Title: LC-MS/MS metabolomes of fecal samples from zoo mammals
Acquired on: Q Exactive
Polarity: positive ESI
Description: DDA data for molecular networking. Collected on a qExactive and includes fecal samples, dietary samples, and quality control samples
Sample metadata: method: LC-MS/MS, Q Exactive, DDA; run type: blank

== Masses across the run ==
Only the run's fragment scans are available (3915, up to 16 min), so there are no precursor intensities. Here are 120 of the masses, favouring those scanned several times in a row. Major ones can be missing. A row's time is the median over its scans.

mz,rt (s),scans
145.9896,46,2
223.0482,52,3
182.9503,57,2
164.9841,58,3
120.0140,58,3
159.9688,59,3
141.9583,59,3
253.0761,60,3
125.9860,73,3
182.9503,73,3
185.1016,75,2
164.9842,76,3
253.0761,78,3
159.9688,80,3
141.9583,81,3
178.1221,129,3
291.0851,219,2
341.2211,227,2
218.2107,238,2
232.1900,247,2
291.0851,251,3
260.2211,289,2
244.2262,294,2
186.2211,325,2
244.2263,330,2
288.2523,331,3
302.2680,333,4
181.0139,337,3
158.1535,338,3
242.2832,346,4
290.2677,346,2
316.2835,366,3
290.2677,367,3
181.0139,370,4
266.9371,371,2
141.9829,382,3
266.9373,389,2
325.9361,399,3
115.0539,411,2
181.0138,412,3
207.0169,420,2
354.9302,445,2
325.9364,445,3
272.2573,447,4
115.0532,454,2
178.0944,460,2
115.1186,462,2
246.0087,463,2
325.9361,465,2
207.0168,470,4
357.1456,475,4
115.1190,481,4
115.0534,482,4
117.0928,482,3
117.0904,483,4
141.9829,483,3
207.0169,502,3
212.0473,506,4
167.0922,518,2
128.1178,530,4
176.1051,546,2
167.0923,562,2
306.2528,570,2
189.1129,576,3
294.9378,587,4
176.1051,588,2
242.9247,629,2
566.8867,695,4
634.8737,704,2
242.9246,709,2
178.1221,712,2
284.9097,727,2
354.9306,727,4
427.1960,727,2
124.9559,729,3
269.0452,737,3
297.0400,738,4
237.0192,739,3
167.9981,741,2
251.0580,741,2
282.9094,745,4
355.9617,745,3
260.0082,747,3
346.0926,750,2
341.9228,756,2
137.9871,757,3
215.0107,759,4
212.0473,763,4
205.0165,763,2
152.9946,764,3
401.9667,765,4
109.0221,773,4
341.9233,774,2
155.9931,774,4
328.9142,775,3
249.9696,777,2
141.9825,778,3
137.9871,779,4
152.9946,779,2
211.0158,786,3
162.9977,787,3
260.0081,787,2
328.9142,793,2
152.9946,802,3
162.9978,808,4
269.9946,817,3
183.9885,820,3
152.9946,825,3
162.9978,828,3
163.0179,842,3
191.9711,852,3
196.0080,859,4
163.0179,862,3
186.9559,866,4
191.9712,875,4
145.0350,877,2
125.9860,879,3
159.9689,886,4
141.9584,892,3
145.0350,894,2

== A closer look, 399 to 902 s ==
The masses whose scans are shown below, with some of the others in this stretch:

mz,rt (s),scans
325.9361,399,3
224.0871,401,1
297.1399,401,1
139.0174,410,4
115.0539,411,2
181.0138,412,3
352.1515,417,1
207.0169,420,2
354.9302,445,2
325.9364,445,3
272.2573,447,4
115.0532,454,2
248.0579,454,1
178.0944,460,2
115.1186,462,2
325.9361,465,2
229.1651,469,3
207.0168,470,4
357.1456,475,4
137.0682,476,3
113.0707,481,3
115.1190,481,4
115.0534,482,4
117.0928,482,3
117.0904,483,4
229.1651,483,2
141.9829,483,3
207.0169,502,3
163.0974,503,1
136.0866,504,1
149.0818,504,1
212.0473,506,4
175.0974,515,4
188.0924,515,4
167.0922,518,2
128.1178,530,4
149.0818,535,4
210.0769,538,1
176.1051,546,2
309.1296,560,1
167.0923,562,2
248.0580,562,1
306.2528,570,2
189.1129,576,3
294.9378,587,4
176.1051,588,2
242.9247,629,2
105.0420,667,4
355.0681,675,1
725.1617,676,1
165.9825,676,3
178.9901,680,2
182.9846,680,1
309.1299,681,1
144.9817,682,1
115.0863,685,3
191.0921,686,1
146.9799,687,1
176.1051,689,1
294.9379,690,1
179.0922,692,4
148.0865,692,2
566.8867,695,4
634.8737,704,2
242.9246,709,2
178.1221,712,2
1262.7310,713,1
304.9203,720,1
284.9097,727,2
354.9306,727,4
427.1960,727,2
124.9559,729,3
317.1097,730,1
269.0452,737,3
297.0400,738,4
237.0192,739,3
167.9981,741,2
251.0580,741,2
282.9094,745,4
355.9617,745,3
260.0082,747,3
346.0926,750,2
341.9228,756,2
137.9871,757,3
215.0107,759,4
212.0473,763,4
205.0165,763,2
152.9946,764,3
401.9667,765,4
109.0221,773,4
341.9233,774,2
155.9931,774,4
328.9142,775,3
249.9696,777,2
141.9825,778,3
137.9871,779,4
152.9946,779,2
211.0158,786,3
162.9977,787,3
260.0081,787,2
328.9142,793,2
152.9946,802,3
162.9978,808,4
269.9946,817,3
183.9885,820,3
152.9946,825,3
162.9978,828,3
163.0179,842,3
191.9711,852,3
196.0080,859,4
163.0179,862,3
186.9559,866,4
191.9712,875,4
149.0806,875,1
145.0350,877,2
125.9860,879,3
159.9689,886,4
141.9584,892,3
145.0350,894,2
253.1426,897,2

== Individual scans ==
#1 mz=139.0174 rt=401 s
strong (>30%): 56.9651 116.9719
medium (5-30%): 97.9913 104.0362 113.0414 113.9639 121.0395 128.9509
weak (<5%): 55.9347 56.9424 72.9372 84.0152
Likely inorganic or metal-containing ion. Confidence 0.80.

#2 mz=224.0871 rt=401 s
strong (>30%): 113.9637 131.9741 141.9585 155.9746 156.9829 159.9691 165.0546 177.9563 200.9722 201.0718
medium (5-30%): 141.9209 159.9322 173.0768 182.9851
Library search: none. No confident formula.

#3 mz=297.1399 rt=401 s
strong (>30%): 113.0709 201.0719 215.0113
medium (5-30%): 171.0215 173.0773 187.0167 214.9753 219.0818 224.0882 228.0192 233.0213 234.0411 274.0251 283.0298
Likely metal adduct ion. Confidence 0.58.

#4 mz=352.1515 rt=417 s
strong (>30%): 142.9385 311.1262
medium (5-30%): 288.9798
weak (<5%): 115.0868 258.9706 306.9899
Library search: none. Tentative formulas, best first: C15H31NO2PS2+, score 0.11.

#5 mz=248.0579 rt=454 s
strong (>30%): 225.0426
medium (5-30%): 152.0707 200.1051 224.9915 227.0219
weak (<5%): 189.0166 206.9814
Likely siloxane background ion. Confidence 0.95.

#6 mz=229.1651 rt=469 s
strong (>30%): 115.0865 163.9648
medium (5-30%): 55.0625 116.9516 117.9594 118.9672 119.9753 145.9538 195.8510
The ion is C10H21N4O2+. Confidence 0.99.

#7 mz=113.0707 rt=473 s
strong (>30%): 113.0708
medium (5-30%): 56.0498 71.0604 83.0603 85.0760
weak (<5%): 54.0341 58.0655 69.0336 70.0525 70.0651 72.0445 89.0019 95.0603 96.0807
The ion is C5H9N2O+. Confidence 1.00.

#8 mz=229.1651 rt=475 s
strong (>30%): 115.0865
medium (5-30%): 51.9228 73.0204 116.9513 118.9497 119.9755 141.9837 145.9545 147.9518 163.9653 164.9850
The ion is C10H21N4O2+. Confidence 0.99.

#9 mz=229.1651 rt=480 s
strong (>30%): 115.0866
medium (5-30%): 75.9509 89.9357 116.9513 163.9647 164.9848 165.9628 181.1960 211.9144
The ion is C10H21N4O2+. Confidence 0.99.

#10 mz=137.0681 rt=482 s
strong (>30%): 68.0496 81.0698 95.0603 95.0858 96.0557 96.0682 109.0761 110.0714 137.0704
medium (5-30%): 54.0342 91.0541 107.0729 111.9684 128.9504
The ion is C7H9N2O+. Confidence 0.92.

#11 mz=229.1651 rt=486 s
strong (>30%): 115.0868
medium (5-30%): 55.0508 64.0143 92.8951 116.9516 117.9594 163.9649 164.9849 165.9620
The ion is C10H21N4O2+. Confidence 0.99.

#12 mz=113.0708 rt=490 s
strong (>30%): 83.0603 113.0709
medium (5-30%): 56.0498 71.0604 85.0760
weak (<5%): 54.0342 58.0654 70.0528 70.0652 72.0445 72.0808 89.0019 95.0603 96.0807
The ion is C5H9N2O+. Confidence 1.00.

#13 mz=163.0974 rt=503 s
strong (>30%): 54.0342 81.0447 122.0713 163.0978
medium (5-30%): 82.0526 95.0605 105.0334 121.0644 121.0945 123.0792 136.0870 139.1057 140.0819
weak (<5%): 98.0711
The ion is C8H11N4+. Confidence 1.00.

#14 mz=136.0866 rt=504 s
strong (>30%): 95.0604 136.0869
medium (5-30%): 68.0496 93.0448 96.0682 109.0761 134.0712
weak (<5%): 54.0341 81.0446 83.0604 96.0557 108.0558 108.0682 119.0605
The ion is C7H10N3+. Confidence 1.00.

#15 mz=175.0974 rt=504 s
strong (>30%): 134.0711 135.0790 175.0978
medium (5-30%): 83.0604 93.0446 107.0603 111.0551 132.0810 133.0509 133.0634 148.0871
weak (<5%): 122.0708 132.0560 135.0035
Assigned product ions: 148.0871 C8H10N3+, 134.0711 C7H8N3+, 107.0603 C6H7N2+, 93.0446 C5H5N2+. The ion is C9H11N4+. Confidence 1.00.

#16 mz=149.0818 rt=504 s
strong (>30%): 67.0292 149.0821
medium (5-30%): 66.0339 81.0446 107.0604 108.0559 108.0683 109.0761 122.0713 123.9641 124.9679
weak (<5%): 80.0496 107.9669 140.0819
The ion is C7H9N4+. Confidence 1.00.

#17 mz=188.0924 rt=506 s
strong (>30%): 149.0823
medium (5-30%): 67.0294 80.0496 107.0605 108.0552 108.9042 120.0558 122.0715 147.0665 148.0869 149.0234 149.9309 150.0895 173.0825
Fragment formulas: 149.0823 C7H9N4+, 148.0869 C8H10N3+, 147.0665 C7H7N4+, 122.0715 C6H8N3+, 107.0605 C6H7N2+, 67.0294 C3H3N2+. Ion formula probably C9H10N5+. Confidence 0.63.

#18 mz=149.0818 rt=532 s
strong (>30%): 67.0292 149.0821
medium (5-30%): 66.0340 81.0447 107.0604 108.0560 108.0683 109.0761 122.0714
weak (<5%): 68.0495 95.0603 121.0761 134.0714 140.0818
Fragments: 122.0714 C6H8N3+, 108.0560 C5H6N3+, 107.0604 C6H7N2+, 67.0292 C3H3N2+. Likely formula C7H8N4 ([M+H]+, ion C7H9N4+). Confidence 0.78.
Structure candidates for C7H8N4 [M+H]+, most likely first: (4,6-Dimethylpyrimidin-2-yl)cyanamide, Cc1cc(C)nc(NC#N)n1: 0.09; (2,6-dimethylpyrimidin-4-yl)cyanamide, Cc1cc(NC#N)nc(C)n1: 0.09; 5,7-dimethyl-[1,2,4]triazolo[1,5-a]pyrimidine, Cc1cc(C)n2ncnc2n1: 0.06; not listed: 0.76

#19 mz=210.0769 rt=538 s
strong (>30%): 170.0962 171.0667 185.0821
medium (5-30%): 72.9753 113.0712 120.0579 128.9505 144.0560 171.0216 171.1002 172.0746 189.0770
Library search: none. No confident formula. Fragments with one fitting formula: 171.0667 C9H7N4+, 144.0560 C8H6N3+.

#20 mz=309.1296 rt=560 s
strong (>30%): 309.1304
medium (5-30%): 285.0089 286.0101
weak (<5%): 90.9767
Likely siloxane background ion. Confidence 0.95.

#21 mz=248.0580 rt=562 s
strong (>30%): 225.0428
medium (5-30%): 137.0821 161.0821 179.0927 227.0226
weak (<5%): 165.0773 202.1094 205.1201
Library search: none. No confident formula. Fragments with one fitting formula: 161.0821 C8H9N4+.

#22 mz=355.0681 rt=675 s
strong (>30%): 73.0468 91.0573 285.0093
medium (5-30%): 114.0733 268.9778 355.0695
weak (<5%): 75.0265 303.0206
Likely siloxane background ion. Confidence 0.95.

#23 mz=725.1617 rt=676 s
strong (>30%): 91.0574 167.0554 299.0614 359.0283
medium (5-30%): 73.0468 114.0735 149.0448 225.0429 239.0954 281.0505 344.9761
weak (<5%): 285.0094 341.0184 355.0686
Likely siloxane background ion. Confidence 0.95.

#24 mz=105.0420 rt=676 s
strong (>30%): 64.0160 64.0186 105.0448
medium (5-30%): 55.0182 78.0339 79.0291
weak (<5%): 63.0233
Ion formula probably C4H6N2Na+. A better scan would help confirm this. Confidence 0.88.

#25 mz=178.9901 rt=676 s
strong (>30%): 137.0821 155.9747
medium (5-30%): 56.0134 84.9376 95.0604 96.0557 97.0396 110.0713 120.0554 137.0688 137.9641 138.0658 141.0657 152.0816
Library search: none. No confident formula.

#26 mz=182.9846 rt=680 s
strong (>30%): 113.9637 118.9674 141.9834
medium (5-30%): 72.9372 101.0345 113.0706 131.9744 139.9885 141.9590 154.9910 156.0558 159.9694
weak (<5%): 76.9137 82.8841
Likely inorganic or metal-containing ion. Confidence 0.80.

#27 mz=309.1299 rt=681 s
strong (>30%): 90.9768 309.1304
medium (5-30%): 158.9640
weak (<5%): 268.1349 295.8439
Likely siloxane background ion. A better scan would help confirm this. Confidence 0.93.

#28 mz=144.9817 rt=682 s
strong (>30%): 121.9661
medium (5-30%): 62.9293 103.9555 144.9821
Likely inorganic or metal-containing ion. Confidence 0.80.

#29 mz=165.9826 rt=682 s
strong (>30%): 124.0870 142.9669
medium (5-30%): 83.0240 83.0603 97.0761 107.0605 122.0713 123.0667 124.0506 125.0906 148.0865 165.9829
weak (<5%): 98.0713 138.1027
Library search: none. No confident formula.

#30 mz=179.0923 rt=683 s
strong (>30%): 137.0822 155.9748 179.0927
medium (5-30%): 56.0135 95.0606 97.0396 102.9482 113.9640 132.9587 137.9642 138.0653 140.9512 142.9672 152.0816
Ion formula probably C8H11N4O+. A better scan would help confirm this.

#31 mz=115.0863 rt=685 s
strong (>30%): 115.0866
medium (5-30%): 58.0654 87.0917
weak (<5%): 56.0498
Assigned product ions: 87.0917 C4H11N2+, 58.0654 C3H8N+, 56.0498 C3H6N+. [M+H]+ of C5H10N2O; best candidate, uncertain: 1,3-Dimethyl-2-imidazolidinone, CN1CCN(C)C1=O. Confidence 0.68.
Structure candidates for C5H10N2O [M+H]+, most likely first: 1,3-Dimethyl-2-imidazolidinone, CN1CCN(C)C1=O: 0.68; 1-methylpiperazin-2-one, CN1CCNCC1=O: 0.07; not listed: 0.25

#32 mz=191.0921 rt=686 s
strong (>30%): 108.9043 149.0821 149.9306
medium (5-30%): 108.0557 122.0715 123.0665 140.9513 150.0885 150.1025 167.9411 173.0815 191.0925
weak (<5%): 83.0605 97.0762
The ion is C9H11N4O+.

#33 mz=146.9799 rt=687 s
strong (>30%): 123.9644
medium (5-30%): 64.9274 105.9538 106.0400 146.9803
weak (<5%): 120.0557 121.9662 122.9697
Probably not a sample metabolite as such: magnesium adduct ion, MgC2H4N2O2Cl+. Confidence 0.69.

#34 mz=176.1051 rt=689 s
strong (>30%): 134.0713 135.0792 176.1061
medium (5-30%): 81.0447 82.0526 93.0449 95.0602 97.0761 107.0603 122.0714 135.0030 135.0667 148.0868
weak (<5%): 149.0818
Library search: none. No confident formula. Fragments with one fitting formula: 148.0868 C8H10N3+, 135.0667 C6H7N4+, 134.0713 C7H8N3+, 107.0603 C6H7N2+, 97.0761 C5H9N2+.

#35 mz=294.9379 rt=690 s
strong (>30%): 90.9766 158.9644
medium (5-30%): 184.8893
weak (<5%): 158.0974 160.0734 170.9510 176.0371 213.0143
Likely salt cluster ion. Confidence 0.80.

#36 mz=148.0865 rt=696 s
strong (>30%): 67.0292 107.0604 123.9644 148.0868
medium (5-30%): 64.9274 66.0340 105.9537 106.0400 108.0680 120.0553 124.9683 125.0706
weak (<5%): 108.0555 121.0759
Ion formula probably C8H10N3+.

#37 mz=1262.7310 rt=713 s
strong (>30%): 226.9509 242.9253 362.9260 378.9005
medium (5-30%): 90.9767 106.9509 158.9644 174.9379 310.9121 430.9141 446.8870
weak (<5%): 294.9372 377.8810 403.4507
Probably not a sample metabolite as such: salt cluster ion, C18O18F27Na9K+. Confidence 0.65.

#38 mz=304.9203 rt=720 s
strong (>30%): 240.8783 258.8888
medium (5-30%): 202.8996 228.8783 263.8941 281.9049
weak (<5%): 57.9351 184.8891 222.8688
Likely inorganic or metal-containing ion. Confidence 0.80.

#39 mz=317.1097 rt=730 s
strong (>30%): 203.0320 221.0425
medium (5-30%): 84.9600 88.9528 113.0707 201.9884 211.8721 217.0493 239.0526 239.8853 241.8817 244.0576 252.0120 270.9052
Ion formula probably C14H18N2NaO5+. Confidence 0.62.

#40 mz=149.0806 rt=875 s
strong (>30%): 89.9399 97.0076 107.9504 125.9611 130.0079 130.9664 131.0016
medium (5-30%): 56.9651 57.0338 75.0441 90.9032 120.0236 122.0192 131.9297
Fragment formulas: 75.0441 C3H7O2+, 57.0338 C3H5O+. Ion formula probably C6H13O4+. Some main peaks are unassigned, so the spectrum may be mixed.

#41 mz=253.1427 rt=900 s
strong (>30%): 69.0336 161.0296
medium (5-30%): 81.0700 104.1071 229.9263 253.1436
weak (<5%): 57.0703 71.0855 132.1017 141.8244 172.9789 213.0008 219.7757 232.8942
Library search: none. No confident formula. Fragments with one fitting formula: 104.1071 C5H14NO+, 81.0700 C6H9+, 69.0336 C4H5O+. Possible markers: 104.1071 (choline).

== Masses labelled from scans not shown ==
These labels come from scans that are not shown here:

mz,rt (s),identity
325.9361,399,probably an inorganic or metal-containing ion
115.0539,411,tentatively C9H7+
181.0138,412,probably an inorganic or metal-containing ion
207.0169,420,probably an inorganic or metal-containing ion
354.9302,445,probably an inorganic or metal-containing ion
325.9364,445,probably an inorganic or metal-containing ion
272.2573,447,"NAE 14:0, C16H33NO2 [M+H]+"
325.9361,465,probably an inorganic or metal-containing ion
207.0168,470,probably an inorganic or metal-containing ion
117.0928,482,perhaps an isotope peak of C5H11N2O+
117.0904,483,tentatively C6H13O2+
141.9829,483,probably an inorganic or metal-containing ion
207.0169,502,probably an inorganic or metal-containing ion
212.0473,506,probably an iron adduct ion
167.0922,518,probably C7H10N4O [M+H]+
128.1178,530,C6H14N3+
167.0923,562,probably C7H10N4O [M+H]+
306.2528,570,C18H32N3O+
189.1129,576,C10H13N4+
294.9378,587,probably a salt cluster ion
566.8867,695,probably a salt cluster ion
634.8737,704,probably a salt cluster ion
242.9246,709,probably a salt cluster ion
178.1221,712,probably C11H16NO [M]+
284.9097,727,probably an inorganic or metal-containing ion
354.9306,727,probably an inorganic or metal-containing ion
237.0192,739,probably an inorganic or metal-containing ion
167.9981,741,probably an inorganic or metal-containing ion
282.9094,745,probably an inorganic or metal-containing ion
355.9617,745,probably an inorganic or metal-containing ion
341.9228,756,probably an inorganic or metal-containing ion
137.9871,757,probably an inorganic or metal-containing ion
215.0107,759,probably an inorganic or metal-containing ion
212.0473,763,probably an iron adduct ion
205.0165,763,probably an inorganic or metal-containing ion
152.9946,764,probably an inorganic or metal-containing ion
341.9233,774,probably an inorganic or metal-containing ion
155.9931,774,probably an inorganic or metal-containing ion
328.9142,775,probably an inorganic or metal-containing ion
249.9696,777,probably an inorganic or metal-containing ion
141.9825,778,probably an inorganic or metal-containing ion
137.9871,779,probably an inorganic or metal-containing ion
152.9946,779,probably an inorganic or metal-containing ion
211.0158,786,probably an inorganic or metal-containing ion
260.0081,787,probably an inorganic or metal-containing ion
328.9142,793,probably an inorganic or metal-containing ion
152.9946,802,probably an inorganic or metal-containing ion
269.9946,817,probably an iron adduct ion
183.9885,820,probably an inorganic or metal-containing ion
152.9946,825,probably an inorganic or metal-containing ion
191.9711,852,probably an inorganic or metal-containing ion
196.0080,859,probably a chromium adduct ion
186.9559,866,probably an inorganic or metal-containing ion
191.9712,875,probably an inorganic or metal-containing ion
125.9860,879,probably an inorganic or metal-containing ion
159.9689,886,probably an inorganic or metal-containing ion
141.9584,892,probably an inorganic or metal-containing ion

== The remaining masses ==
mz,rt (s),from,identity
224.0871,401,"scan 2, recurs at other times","not assigned (perhaps background, or a peak's tail)"
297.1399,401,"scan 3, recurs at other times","probably a metal adduct ion (perhaps background, or a peak's tail)"
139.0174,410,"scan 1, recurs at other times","probably an inorganic or metal-containing ion (perhaps background, or a peak's tail)"
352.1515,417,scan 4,not assigned
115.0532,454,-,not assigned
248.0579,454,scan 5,probably a siloxane background ion
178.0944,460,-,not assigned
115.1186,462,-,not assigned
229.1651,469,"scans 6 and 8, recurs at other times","C10H21N4O2+ (perhaps background, or a peak's tail)"
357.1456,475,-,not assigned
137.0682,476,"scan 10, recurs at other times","C7H9N2O+ (perhaps background, or a peak's tail)"
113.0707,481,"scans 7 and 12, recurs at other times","C5H9N2O+ (perhaps background, or a peak's tail)"
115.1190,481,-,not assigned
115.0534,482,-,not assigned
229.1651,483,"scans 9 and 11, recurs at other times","C10H21N4O2+ (perhaps background, or a peak's tail)"
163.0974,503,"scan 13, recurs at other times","C8H11N4+ (perhaps background, or a peak's tail)"
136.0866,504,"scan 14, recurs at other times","C7H10N3+ (perhaps background, or a peak's tail)"
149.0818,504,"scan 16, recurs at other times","C7H9N4+ (perhaps background, or a peak's tail)"
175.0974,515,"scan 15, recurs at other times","C9H11N4+ (perhaps background, or a peak's tail)"
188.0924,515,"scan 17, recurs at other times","tentatively C9H10N5+ (perhaps background, or a peak's tail)"
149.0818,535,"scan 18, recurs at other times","probably C7H8N4 [M+H]+ (perhaps background, or a peak's tail)"
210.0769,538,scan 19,not assigned
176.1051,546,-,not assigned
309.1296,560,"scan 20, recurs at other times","probably a siloxane background ion (perhaps background, or a peak's tail)"
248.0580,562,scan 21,not assigned
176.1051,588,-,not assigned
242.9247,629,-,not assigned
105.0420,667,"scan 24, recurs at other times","tentatively C4H6N2Na+ (perhaps background, or a peak's tail)"
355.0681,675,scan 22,probably a siloxane background ion
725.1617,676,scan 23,probably a siloxane background ion
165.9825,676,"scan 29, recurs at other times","not assigned (perhaps background, or a peak's tail)"
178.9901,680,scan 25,not assigned
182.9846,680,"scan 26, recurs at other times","probably an inorganic or metal-containing ion (perhaps background, or a peak's tail)"
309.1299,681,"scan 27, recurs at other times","probably a siloxane background ion (perhaps background, or a peak's tail)"
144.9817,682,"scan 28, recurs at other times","probably an inorganic or metal-containing ion (perhaps background, or a peak's tail)"
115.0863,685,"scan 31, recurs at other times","tentatively 1,3-Dimethyl-2-imidazolidinone, C5H10N2O [M+H]+ (perhaps background, or a peak's tail)"
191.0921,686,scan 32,probably C9H11N4O+
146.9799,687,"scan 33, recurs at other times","probably a magnesium adduct ion (perhaps background, or a peak's tail)"
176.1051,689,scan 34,not assigned
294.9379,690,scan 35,probably a salt cluster ion
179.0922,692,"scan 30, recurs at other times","tentatively C8H11N4O+ (perhaps background, or a peak's tail)"
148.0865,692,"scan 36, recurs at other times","tentatively C8H10N3+ (perhaps background, or a peak's tail)"
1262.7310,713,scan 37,probably a salt cluster ion
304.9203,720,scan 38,probably an inorganic or metal-containing ion
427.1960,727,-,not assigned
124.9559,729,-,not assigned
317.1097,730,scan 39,tentatively C14H18N2NaO5+
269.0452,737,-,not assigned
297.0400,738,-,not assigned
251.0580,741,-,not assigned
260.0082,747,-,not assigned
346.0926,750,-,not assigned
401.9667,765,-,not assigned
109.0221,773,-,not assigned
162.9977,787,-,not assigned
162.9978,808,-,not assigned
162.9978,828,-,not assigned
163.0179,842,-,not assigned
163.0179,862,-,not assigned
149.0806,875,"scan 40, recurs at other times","tentatively C6H13O4+ (the spectrum may be mixed) (perhaps background, or a peak's tail)"
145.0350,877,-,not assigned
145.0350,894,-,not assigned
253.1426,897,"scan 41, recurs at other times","not assigned (perhaps background, or a peak's tail)"